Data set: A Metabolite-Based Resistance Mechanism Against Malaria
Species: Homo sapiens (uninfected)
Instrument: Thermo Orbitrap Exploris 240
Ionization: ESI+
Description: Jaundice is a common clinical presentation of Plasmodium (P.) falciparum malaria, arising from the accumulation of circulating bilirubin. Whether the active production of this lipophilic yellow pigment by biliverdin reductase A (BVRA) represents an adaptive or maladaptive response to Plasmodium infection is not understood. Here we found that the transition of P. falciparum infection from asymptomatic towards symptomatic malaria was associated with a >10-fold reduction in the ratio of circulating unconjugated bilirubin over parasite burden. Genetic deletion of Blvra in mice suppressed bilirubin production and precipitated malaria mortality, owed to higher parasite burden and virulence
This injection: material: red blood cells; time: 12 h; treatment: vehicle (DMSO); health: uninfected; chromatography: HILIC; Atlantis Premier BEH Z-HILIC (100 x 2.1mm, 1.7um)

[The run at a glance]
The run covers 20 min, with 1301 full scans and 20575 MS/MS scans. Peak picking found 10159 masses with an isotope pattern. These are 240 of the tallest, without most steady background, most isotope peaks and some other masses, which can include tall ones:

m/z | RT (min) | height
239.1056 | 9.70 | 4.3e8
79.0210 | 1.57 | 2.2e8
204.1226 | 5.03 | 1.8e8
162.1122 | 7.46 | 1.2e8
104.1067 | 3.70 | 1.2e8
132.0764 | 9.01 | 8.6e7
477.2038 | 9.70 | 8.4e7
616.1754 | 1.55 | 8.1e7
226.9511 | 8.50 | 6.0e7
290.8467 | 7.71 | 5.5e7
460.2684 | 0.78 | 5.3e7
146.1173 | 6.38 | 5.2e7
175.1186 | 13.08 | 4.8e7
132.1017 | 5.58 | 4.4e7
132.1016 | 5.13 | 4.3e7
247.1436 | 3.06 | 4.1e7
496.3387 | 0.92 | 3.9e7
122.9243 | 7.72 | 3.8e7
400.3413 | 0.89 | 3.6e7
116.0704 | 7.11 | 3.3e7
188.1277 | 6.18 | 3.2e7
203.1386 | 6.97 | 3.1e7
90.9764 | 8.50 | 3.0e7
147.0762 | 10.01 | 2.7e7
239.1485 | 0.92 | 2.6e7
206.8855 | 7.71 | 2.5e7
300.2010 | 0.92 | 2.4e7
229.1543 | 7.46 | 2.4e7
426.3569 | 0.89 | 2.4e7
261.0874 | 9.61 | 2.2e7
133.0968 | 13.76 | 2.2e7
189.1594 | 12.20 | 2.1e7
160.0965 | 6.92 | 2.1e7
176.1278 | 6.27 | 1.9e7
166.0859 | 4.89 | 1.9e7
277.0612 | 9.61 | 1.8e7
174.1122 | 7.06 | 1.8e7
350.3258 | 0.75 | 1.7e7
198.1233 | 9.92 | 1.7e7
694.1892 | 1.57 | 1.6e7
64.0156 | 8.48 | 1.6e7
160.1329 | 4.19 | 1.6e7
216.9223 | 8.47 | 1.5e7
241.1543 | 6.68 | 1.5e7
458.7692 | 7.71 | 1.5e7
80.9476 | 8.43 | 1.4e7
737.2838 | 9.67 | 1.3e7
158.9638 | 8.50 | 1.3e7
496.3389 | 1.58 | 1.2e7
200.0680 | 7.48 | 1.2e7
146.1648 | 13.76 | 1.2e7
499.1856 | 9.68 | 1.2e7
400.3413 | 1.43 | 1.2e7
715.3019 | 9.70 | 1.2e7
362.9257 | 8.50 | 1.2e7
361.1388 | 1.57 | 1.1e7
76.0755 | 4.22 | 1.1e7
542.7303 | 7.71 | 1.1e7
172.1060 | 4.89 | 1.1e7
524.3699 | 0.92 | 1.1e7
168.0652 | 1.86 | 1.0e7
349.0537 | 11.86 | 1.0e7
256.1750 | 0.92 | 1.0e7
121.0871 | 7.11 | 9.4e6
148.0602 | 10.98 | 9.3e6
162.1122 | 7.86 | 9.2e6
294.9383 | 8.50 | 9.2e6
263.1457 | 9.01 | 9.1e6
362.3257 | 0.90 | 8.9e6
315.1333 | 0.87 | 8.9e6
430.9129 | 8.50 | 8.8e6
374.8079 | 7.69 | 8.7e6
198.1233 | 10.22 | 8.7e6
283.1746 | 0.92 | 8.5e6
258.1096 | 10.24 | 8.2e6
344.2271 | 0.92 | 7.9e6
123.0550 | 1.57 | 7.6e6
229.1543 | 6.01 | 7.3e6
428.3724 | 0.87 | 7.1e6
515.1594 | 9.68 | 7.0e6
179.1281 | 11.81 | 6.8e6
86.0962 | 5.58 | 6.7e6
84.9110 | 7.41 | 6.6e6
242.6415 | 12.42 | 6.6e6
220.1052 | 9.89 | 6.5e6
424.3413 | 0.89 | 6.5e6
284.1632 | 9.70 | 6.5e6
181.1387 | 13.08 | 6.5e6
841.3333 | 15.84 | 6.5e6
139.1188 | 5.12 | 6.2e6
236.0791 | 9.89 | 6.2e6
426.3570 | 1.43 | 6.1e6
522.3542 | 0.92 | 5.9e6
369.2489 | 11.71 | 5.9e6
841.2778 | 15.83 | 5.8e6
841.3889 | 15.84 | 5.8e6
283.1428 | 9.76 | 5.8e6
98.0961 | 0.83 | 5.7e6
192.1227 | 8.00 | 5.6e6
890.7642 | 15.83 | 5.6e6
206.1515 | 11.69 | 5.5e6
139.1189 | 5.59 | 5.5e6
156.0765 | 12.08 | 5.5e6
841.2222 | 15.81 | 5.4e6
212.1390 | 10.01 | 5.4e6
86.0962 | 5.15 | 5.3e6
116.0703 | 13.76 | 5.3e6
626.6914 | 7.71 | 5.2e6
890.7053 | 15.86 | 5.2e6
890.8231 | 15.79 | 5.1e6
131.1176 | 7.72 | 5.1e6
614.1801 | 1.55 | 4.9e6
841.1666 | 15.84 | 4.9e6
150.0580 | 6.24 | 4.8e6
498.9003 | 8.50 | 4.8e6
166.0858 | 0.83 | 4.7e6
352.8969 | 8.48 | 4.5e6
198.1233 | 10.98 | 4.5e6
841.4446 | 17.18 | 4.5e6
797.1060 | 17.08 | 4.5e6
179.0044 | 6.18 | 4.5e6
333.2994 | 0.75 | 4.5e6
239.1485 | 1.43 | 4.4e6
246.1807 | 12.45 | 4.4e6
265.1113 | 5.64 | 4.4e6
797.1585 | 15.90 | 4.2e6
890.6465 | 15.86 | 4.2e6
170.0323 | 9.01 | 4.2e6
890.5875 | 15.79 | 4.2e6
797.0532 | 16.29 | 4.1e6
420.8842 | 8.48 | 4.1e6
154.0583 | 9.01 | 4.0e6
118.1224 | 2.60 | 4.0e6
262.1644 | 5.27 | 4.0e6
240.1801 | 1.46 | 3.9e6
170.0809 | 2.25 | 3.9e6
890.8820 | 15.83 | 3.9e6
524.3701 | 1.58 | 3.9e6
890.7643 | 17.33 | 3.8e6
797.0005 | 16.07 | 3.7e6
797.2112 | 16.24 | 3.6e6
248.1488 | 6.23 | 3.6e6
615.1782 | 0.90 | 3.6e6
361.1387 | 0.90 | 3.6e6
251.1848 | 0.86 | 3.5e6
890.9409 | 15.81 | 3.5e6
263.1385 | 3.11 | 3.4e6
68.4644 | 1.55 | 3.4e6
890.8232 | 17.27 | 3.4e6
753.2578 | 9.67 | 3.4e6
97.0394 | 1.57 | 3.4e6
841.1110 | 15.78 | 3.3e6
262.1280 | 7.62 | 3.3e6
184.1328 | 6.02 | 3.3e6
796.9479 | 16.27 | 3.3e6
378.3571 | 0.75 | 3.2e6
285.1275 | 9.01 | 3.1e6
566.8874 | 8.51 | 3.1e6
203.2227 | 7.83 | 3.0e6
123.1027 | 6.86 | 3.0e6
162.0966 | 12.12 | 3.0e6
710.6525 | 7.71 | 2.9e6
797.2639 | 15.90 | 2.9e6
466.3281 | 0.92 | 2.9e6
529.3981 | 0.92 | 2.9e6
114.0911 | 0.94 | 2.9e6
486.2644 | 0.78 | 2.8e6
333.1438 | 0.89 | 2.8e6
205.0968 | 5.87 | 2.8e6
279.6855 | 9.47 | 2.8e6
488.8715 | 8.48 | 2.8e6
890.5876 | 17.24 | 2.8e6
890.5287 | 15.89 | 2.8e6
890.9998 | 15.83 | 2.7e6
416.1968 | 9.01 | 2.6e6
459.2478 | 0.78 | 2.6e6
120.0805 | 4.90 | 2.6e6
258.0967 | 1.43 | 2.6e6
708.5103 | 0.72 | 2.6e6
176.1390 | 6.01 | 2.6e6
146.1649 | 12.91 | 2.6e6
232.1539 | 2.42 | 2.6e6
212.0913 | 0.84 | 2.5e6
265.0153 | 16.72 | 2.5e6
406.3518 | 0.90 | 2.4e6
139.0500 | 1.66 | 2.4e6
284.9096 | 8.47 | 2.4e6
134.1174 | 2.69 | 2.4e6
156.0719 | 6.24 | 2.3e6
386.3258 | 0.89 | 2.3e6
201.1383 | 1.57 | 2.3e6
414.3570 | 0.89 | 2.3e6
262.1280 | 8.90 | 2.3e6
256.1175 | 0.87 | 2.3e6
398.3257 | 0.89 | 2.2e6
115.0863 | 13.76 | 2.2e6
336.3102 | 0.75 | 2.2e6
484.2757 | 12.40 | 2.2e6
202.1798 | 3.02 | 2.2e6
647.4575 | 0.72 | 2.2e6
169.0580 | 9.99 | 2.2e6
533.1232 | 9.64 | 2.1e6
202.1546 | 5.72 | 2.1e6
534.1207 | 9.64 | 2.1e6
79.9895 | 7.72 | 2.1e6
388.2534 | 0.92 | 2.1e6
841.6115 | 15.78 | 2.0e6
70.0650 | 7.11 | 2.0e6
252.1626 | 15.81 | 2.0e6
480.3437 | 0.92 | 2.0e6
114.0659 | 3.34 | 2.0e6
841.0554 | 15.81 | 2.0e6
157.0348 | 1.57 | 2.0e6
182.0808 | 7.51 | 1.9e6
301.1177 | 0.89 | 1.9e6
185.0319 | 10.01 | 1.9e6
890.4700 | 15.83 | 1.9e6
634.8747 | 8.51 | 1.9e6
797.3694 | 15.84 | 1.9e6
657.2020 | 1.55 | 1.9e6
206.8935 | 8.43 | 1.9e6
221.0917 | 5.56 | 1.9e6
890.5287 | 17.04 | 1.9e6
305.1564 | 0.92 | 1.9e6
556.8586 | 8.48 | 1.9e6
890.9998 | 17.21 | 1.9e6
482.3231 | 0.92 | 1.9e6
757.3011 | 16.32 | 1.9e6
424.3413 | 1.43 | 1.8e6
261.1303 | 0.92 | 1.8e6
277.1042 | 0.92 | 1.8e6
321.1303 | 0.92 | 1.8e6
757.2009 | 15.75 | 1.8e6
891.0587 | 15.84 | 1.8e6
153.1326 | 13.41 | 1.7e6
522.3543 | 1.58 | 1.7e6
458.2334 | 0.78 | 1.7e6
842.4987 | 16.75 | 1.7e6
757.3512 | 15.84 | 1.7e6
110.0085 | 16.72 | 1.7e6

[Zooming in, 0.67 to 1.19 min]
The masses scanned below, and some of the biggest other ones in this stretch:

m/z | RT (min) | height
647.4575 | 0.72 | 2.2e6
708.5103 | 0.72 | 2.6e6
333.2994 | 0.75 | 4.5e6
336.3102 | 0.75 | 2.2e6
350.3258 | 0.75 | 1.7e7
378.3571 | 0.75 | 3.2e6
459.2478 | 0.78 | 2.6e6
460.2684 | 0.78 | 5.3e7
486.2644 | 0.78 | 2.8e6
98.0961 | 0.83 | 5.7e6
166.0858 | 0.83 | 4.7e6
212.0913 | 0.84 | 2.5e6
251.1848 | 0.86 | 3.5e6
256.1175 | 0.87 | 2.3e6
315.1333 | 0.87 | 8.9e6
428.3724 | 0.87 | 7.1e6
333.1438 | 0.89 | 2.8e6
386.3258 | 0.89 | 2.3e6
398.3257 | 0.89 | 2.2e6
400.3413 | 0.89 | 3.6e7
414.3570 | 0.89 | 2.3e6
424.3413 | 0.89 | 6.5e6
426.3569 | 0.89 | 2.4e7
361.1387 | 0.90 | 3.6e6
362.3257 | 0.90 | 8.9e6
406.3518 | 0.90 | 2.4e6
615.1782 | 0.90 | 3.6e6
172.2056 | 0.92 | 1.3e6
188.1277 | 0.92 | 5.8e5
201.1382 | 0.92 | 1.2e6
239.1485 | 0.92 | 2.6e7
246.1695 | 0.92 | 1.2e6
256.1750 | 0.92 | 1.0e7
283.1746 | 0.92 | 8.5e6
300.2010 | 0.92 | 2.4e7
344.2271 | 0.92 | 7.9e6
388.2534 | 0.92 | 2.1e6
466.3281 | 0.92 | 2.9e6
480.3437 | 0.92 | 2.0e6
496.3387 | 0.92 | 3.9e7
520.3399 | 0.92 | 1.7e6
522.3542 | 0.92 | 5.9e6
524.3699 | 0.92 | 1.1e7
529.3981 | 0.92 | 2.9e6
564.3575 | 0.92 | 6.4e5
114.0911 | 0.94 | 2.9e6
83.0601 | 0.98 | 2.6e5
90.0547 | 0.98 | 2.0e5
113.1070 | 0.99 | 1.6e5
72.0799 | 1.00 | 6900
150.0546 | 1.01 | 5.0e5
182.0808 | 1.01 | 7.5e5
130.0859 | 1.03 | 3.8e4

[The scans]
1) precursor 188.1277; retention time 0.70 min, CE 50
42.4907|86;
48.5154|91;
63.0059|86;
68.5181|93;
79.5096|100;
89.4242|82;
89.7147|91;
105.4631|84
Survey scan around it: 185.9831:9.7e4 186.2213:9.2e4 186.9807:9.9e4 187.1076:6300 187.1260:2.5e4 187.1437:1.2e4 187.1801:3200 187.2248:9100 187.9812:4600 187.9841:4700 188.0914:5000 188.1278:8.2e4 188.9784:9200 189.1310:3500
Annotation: Tentative composition C9H18NO3+. A better scan would help confirm this. Some main peaks are unassigned, so the spectrum may be mixed.

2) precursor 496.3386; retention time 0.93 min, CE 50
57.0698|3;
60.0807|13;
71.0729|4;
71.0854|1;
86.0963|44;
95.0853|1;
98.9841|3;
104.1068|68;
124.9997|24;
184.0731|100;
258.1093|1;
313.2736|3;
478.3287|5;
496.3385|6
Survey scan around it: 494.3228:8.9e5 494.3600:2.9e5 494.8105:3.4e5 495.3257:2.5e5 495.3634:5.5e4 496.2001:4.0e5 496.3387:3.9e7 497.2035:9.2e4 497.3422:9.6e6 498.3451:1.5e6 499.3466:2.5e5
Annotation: LPC 16:0, C24H50NO7P, [M+H]+; lysophosphatidylcholine by its class-specific fragments.
Annotated peaks:
  m/z 496.3385 precursor
  m/z 478.3287 C24H49NO6P+ (H2O lost)
  m/z 184.0731 C5H15NO4P+
  m/z 124.9997 C2H6O4P+
  m/z 104.1068 C5H14NO+
  m/z 86.0963 C5H12N+
  m/z 60.0807 C3H10N+

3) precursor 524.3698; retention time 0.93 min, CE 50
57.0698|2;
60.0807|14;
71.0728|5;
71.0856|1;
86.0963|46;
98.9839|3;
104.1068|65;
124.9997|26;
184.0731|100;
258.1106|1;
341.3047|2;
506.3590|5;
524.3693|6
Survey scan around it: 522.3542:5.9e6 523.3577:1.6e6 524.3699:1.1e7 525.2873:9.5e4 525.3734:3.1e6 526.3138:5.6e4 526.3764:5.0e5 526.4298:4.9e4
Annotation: LPC 18:0, C26H54NO7P, [M+H]+; lysophosphatidylcholine by its class-specific fragments.
Annotated peaks:
  m/z 524.3693 precursor
  m/z 506.3590 C26H53NO6P+ (H2O lost)
  m/z 184.0731 C5H15NO4P+
  m/z 124.9997 C2H6O4P+
  m/z 104.1068 C5H14NO+
  m/z 86.0963 C5H12N+
  m/z 60.0807 C3H10N+

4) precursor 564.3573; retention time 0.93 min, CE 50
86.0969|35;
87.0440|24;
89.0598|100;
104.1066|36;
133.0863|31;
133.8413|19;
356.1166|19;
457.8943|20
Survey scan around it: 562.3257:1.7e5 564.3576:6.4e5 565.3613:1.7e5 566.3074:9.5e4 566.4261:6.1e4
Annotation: Tentative composition C24H54NO13+. Estimated probability 0.83.
Annotated peaks:
  m/z 133.0863 C6H13O3+
  m/z 89.0598 C4H9O2+
  m/z 87.0440 C4H7O2+

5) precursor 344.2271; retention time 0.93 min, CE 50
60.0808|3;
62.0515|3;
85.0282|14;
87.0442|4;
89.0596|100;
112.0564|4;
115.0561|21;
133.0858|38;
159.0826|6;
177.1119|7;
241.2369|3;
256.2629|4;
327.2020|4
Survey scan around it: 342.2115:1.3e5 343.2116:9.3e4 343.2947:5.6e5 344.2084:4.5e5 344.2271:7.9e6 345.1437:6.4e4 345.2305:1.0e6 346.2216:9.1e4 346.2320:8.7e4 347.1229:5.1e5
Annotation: Best structure, with high confidence: heptaethylene glycol, OCCOCCOCCOCCOCCOCCOCCO (C14H30O8, [M+NH4]+). Estimated probability 0.91.
Annotated peaks:
  m/z 177.1119 C8H17O4+ (*CCOCCOCCOCCO)
  m/z 133.0858 C6H13O3+ (*CCOCCOCCO)
  m/z 89.0596 C4H9O2+ (*CCOCCO)
  m/z 85.0282 C4H5O2+
Chance of each structure for C14H30O8 [M+NH4]+:
  91% heptaethylene glycol, OCCOCCOCCOCCOCCOCCOCCO
  9% other

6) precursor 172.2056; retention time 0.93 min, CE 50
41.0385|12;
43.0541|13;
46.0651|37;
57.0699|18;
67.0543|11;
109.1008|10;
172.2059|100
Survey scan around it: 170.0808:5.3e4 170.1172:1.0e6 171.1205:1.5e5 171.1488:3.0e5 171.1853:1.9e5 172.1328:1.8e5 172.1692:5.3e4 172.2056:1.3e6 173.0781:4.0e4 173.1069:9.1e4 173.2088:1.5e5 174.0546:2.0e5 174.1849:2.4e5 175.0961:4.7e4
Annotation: Ion C11H26N+, likely [M+H]+ of C11H25N; structure open. Estimated probability 0.94.
Annotated peaks:
  m/z 172.2059 precursor
  m/z 57.0699 C4H9+
  m/z 46.0651 C2H8N+
  m/z 43.0541 C3H7+
  m/z 41.0385 C3H5+
Chance of each structure for C11H25N [M+H]+:
  46% N,N-dimethylnonan-1-amine, CCCCCCCCCN(C)C
  54% other

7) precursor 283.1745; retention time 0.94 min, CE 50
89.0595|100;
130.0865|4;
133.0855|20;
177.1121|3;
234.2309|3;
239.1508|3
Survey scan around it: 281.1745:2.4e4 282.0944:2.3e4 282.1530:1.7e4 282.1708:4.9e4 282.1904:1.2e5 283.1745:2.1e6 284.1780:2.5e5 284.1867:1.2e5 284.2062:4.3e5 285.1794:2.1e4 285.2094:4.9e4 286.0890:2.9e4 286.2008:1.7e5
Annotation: Best structure, with high confidence: Hexaethylene glycol, OCCOCCOCCOCCOCCOCCO (C12H26O7, [M+H]+). Estimated probability 0.91. Likely class: Organooxygen compounds.
Annotated peaks:
  m/z 133.0855 C6H13O3+ (*CCOCCOCCO)
  m/z 89.0595 C4H9O2+ (*CCOCCO)
Chance of each structure for C12H26O7 [M+H]+:
  91% Hexaethylene glycol, OCCOCCOCCOCCOCCOCCO
  9% other

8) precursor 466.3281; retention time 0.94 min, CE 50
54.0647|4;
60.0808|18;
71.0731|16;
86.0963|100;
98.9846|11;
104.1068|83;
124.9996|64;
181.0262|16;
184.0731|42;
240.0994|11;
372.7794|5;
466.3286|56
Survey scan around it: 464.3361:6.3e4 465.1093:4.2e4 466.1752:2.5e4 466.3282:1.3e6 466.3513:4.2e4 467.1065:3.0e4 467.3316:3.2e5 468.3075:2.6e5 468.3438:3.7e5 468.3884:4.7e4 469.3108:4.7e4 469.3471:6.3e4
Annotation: [M+H]+ of LPC O-15:1, C23H48NO6P. Estimated probability 0.99.
Annotated peaks:
  m/z 466.3286 precursor
  m/z 240.0994 C8H19NO5P+
  m/z 184.0731 C5H15NO4P+
  m/z 181.0262 C5H10O5P+
  m/z 124.9996 C2H6O4P+
  m/z 104.1068 C5H14NO+
  m/z 98.9846 H4O4P+
  m/z 86.0963 C5H12N+
  m/z 60.0808 C3H10N+

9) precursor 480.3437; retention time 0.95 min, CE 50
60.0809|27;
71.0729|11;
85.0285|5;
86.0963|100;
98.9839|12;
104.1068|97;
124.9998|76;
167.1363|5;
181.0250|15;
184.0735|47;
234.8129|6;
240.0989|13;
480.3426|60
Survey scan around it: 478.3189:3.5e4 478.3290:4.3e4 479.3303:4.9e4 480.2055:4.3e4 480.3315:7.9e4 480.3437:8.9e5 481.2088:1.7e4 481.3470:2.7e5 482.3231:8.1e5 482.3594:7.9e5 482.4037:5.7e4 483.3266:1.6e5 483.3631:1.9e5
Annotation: The ion is C24H51NO6P+. Estimated probability 1.00. Likely class: Glycerophospholipids.
Annotated peaks:
  m/z 480.3426 precursor
  m/z 240.0989 C8H19NO5P+
  m/z 184.0735 C5H15NO4P+
  m/z 181.0250 C5H10O5P+
  m/z 124.9998 C2H6O4P+
  m/z 104.1068 C5H14NO+
  m/z 98.9839 H4O4P+
  m/z 86.0963 C5H12N+
  m/z 85.0285 C4H5O2+
  m/z 60.0809 C3H10N+

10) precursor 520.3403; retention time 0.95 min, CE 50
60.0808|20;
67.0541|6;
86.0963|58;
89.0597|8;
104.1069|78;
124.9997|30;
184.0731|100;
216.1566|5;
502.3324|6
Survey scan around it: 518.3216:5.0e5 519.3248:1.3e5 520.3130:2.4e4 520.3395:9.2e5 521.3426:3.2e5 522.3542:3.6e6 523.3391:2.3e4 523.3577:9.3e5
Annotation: LPC 18:2, C26H50NO7P, [M+H]+; lysophosphatidylcholine by its class-specific fragments. Double-bond position and branching are not determined.
Annotated peaks:
  m/z 184.0731 C5H15NO4P+
  m/z 124.9997 C2H6O4P+
  m/z 104.1069 C5H14NO+
  m/z 86.0963 C5H12N+
  m/z 67.0541 C5H7+
  m/z 60.0808 C3H10N+

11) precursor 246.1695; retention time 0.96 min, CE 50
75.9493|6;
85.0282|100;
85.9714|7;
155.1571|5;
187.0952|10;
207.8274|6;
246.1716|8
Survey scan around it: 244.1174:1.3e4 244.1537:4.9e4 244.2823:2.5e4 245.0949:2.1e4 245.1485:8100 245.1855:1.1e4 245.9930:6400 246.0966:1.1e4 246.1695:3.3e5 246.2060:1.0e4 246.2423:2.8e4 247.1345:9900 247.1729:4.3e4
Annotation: The ion is C12H24NO4+. Estimated probability 0.96.
Annotated peaks:
  m/z 246.1716 precursor
  m/z 85.0282 C4H5O2+

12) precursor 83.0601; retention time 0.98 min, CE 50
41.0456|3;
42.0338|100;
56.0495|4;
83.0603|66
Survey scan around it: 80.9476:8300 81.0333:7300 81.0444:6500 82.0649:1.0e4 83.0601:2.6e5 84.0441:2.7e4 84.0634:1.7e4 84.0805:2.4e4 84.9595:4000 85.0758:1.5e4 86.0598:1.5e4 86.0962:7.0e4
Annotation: The ion is C4H7N2+. Estimated probability 0.98.
Annotated peaks:
  m/z 83.0603 precursor
  m/z 42.0338 C2H4N+ (C2H3N lost)

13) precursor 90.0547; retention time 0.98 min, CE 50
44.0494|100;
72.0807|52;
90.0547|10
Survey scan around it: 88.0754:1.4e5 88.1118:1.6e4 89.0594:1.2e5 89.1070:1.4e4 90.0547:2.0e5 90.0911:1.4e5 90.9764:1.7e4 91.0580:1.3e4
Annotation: The ion is C3H8NO2+. Estimated probability 1.00. Likely class: Carboxylic acids and derivatives. May be an in-source fragment.
Annotated peaks:
  m/z 90.0547 precursor
  m/z 44.0494 C2H6N+ (CH2O2 lost)

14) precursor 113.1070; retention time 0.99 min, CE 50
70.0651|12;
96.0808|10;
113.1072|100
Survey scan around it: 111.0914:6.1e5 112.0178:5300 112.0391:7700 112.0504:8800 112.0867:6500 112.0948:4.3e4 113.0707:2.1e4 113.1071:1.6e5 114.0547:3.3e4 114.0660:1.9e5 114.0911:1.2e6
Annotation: The ion is C6H13N2+. Estimated probability 1.00.
Annotated peaks:
  m/z 113.1072 precursor
  m/z 96.0808 C6H10N+ (NH3 lost)
  m/z 70.0651 C4H8N+ (C2H5N lost)
Chance of each structure for C6H12N2 [M+H]+:
  6% 2,4,5-trimethyl-2,3-dihydro-1H-imidazole, CC1=C(C)NC(C)N1
  6% 5,6-dimethyl-1,2,3,6-tetrahydropyrazine, CC1=NCCNC1C
  6% 1,2,3,6,7,8-hexahydro-1,4-diazocine, C1=NCCNCCC1
  3% 1-[(2R)-pyrrolidin-2-yl]ethanimine, CC(=N)C1CCCN1
  79% other

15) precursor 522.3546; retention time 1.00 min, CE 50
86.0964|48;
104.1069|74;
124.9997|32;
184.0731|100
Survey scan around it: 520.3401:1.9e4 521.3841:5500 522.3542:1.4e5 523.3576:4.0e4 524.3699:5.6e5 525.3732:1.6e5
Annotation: The ion is C26H53NO7P+. Estimated probability 1.00.
Annotated peaks:
  m/z 184.0731 C5H15NO4P+
  m/z 124.9997 C2H6O4P+
  m/z 104.1069 C5H14NO+
  m/z 86.0964 C5H12N+

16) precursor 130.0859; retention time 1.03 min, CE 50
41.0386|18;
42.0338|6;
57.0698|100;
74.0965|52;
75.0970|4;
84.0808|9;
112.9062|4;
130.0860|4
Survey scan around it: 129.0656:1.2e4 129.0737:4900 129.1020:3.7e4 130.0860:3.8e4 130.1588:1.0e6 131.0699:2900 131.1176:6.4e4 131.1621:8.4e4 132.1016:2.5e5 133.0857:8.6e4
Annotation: Ion C6H12NO2+, likely [M+H]+ of C6H11NO2; structure open. Estimated probability 0.92.
Annotated peaks:
  m/z 130.0860 precursor
  m/z 84.0808 C5H10N+ (CH2O2 lost)
  m/z 74.0965 C4H12N+ (C2O2 lost)
  m/z 57.0698 C4H9+ (C2H3NO2 lost)
  m/z 42.0338 C2H4N+ (C4H8O2 lost)
  m/z 41.0386 C3H5+ (C3H7NO2 lost)
Chance of each structure for C6H11NO2 [M+H]+:
  36% Pipecolic acid, O=C(O)C1CCCCN1
  4% N-(2-methylpropyl)-2-oxoacetamide, CC(C)CNC(=O)C=O
  60% other

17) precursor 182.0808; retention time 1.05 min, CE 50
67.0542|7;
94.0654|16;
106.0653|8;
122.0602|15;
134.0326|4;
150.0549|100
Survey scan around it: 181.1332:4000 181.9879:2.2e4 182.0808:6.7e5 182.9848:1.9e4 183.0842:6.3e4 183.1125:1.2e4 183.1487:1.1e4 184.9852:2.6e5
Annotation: Ion C9H12NO3+, likely [M+H]+ of C9H11NO3; structure open. Estimated probability 0.98.
Annotated peaks:
  m/z 150.0549 C8H8NO2+ (CH4O lost)
  m/z 122.0602 C7H8NO+ (C2H4O2 lost)
  m/z 106.0653 C7H8N+ (C2H4O3 lost)
  m/z 94.0654 C6H8N+ (C3H4O3 lost)
  m/z 67.0542 C5H7+
Chance of each structure for C9H11NO3 [M+H]+:
  13% 3-hydroxy-5-(methoxymethyl)-2-methylpyridine-4-carbaldehyde, COCc1cnc(C)c(O)c1C=O
  7% 1-methoxy-6-methyl-1,3-dihydrofuro[3,4-c]pyridin-7-ol, COC1OCc2cnc(C)c(O)c21
  80% other

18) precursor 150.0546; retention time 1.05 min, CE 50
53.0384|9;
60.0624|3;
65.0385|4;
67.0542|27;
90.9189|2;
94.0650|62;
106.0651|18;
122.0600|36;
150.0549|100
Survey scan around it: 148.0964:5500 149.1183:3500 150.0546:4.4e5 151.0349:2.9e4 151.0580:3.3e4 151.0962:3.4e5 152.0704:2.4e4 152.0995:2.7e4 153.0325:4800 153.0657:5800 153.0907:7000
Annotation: Comes out with scan 17, whose fragments include this mass, so it may be a piece formed before the scan. Going by this scan only: The ion is C8H8NO2+. Estimated probability 1.00. Likely class: Pyridines and derivatives.
Annotated peaks:
  m/z 150.0549 precursor
  m/z 122.0600 C7H8NO+ (CO lost)
  m/z 106.0651 C7H8N+ (CO2 lost)
  m/z 94.0650 C6H8N+ (C2O2 lost)
  m/z 67.0542 C5H7+ (C3HNO2 lost)
  m/z 65.0385 C5H5+ (C3H3NO2 lost)
  m/z 53.0384 C4H5+ (C4H3NO2 lost)

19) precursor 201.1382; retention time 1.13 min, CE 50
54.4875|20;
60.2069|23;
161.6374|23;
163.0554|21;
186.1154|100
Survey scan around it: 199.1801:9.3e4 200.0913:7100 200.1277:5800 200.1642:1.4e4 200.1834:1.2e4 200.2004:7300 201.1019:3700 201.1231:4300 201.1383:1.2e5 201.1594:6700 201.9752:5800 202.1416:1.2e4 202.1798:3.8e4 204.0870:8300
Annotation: Ion C13H17N2+, likely [M+H]+ of C13H16N2; structure open. A better scan would help confirm this. Estimated probability 0.85.
Annotated peaks:
  m/z 186.1154 C12H14N2+•

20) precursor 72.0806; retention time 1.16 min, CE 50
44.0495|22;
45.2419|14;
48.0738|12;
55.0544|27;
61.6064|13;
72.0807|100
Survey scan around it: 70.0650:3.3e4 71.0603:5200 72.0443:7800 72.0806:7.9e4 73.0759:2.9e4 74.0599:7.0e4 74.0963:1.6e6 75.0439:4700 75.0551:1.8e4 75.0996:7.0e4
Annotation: Ion C4H10N+, likely [M+H]+ of C4H9N; structure open. Estimated probability 0.85.
Annotated peaks:
  m/z 72.0807 precursor
  m/z 55.0544 C4H7+ (NH3 lost)
  m/z 44.0495 C2H6N+ (C2H4 lost)
Chance of each structure for C4H9N [M+H]+:
  18% Pyrrolidine, C1CCNC1
  82% other

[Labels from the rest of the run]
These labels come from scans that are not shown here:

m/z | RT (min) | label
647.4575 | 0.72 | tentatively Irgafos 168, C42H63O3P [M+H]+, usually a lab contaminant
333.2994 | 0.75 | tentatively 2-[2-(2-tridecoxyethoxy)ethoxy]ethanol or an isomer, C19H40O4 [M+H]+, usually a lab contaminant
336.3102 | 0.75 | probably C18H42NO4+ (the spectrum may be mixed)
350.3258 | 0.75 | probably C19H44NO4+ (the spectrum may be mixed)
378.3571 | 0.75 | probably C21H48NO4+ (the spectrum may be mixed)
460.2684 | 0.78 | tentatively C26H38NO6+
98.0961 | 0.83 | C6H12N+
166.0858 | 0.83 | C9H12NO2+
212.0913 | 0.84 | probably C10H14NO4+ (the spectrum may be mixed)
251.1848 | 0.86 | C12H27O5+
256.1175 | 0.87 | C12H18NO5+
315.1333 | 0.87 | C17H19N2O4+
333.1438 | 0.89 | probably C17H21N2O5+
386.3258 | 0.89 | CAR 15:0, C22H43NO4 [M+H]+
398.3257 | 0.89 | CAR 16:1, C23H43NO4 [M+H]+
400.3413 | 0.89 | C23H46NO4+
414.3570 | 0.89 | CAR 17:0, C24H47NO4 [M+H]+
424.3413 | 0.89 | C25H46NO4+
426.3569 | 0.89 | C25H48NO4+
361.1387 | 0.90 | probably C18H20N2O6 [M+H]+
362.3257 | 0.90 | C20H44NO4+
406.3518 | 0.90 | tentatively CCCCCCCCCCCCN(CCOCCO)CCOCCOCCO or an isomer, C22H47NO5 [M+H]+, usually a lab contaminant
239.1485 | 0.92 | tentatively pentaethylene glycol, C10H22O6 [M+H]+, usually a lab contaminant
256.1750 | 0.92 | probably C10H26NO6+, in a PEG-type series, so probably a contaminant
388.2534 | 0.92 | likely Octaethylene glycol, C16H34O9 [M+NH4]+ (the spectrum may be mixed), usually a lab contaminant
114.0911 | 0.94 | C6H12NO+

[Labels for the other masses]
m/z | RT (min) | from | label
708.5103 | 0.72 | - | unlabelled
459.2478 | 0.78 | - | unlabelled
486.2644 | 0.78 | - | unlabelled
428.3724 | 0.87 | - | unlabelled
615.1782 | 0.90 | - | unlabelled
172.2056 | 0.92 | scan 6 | probably C11H25N [M+H]+
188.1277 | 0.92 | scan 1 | tentatively C9H18NO3+ (the spectrum may be mixed)
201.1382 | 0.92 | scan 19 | probably C13H16N2 [M+H]+
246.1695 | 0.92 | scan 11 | C12H24NO4+
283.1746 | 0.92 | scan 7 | Hexaethylene glycol, C12H26O7 [M+H]+, usually a lab contaminant
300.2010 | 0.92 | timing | probably [M+NH4]+ of the molecule that gives 283.1746 (Hexaethylene glycol), usually a lab contaminant
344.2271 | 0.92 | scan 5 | heptaethylene glycol, C14H30O8 [M+NH4]+, usually a lab contaminant
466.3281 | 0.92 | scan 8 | LPC O-15:1, C23H48NO6P [M+H]+
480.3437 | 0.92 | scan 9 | C24H51NO6P+
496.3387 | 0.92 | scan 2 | LPC 16:0, C24H50NO7P [M+H]+
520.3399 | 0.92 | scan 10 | LPC 18:2, C26H50NO7P [M+H]+
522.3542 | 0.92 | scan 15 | C26H53NO7P+
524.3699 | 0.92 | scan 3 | LPC 18:0, C26H54NO7P [M+H]+
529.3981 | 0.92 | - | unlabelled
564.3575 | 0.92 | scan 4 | tentatively C24H54NO13+, in a PEG-type series, so probably a contaminant
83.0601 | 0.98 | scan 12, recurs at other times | C4H7N2+ (perhaps background, or a peak's tail)
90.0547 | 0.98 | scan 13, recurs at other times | C3H8NO2+ (perhaps background, or a peak's tail)
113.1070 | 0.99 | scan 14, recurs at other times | C6H13N2+ (perhaps background, or a peak's tail)
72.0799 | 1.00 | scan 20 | probably C4H9N [M+H]+
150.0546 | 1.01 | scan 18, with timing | C8H8NO2+, probably an in-source fragment of the molecule that gives 182.0808 (C9H11NO3)
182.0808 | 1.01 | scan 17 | probably C9H11NO3 [M+H]+
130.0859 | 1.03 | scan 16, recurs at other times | probably C6H11NO2 [M+H]+ (perhaps background, or a peak's tail)

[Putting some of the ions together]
- At 0.92 min, 2 masses probably come from one molecule, Hexaethylene glycol (C12H26O7), usually a lab contaminant: 283.1746 [M+H]+ and 300.2010 [M+NH4]+.
- At 1.01 min, 2 masses probably come from one molecule, C9H11NO3: 182.0808 [M+H]+ and 150.0546 fragment.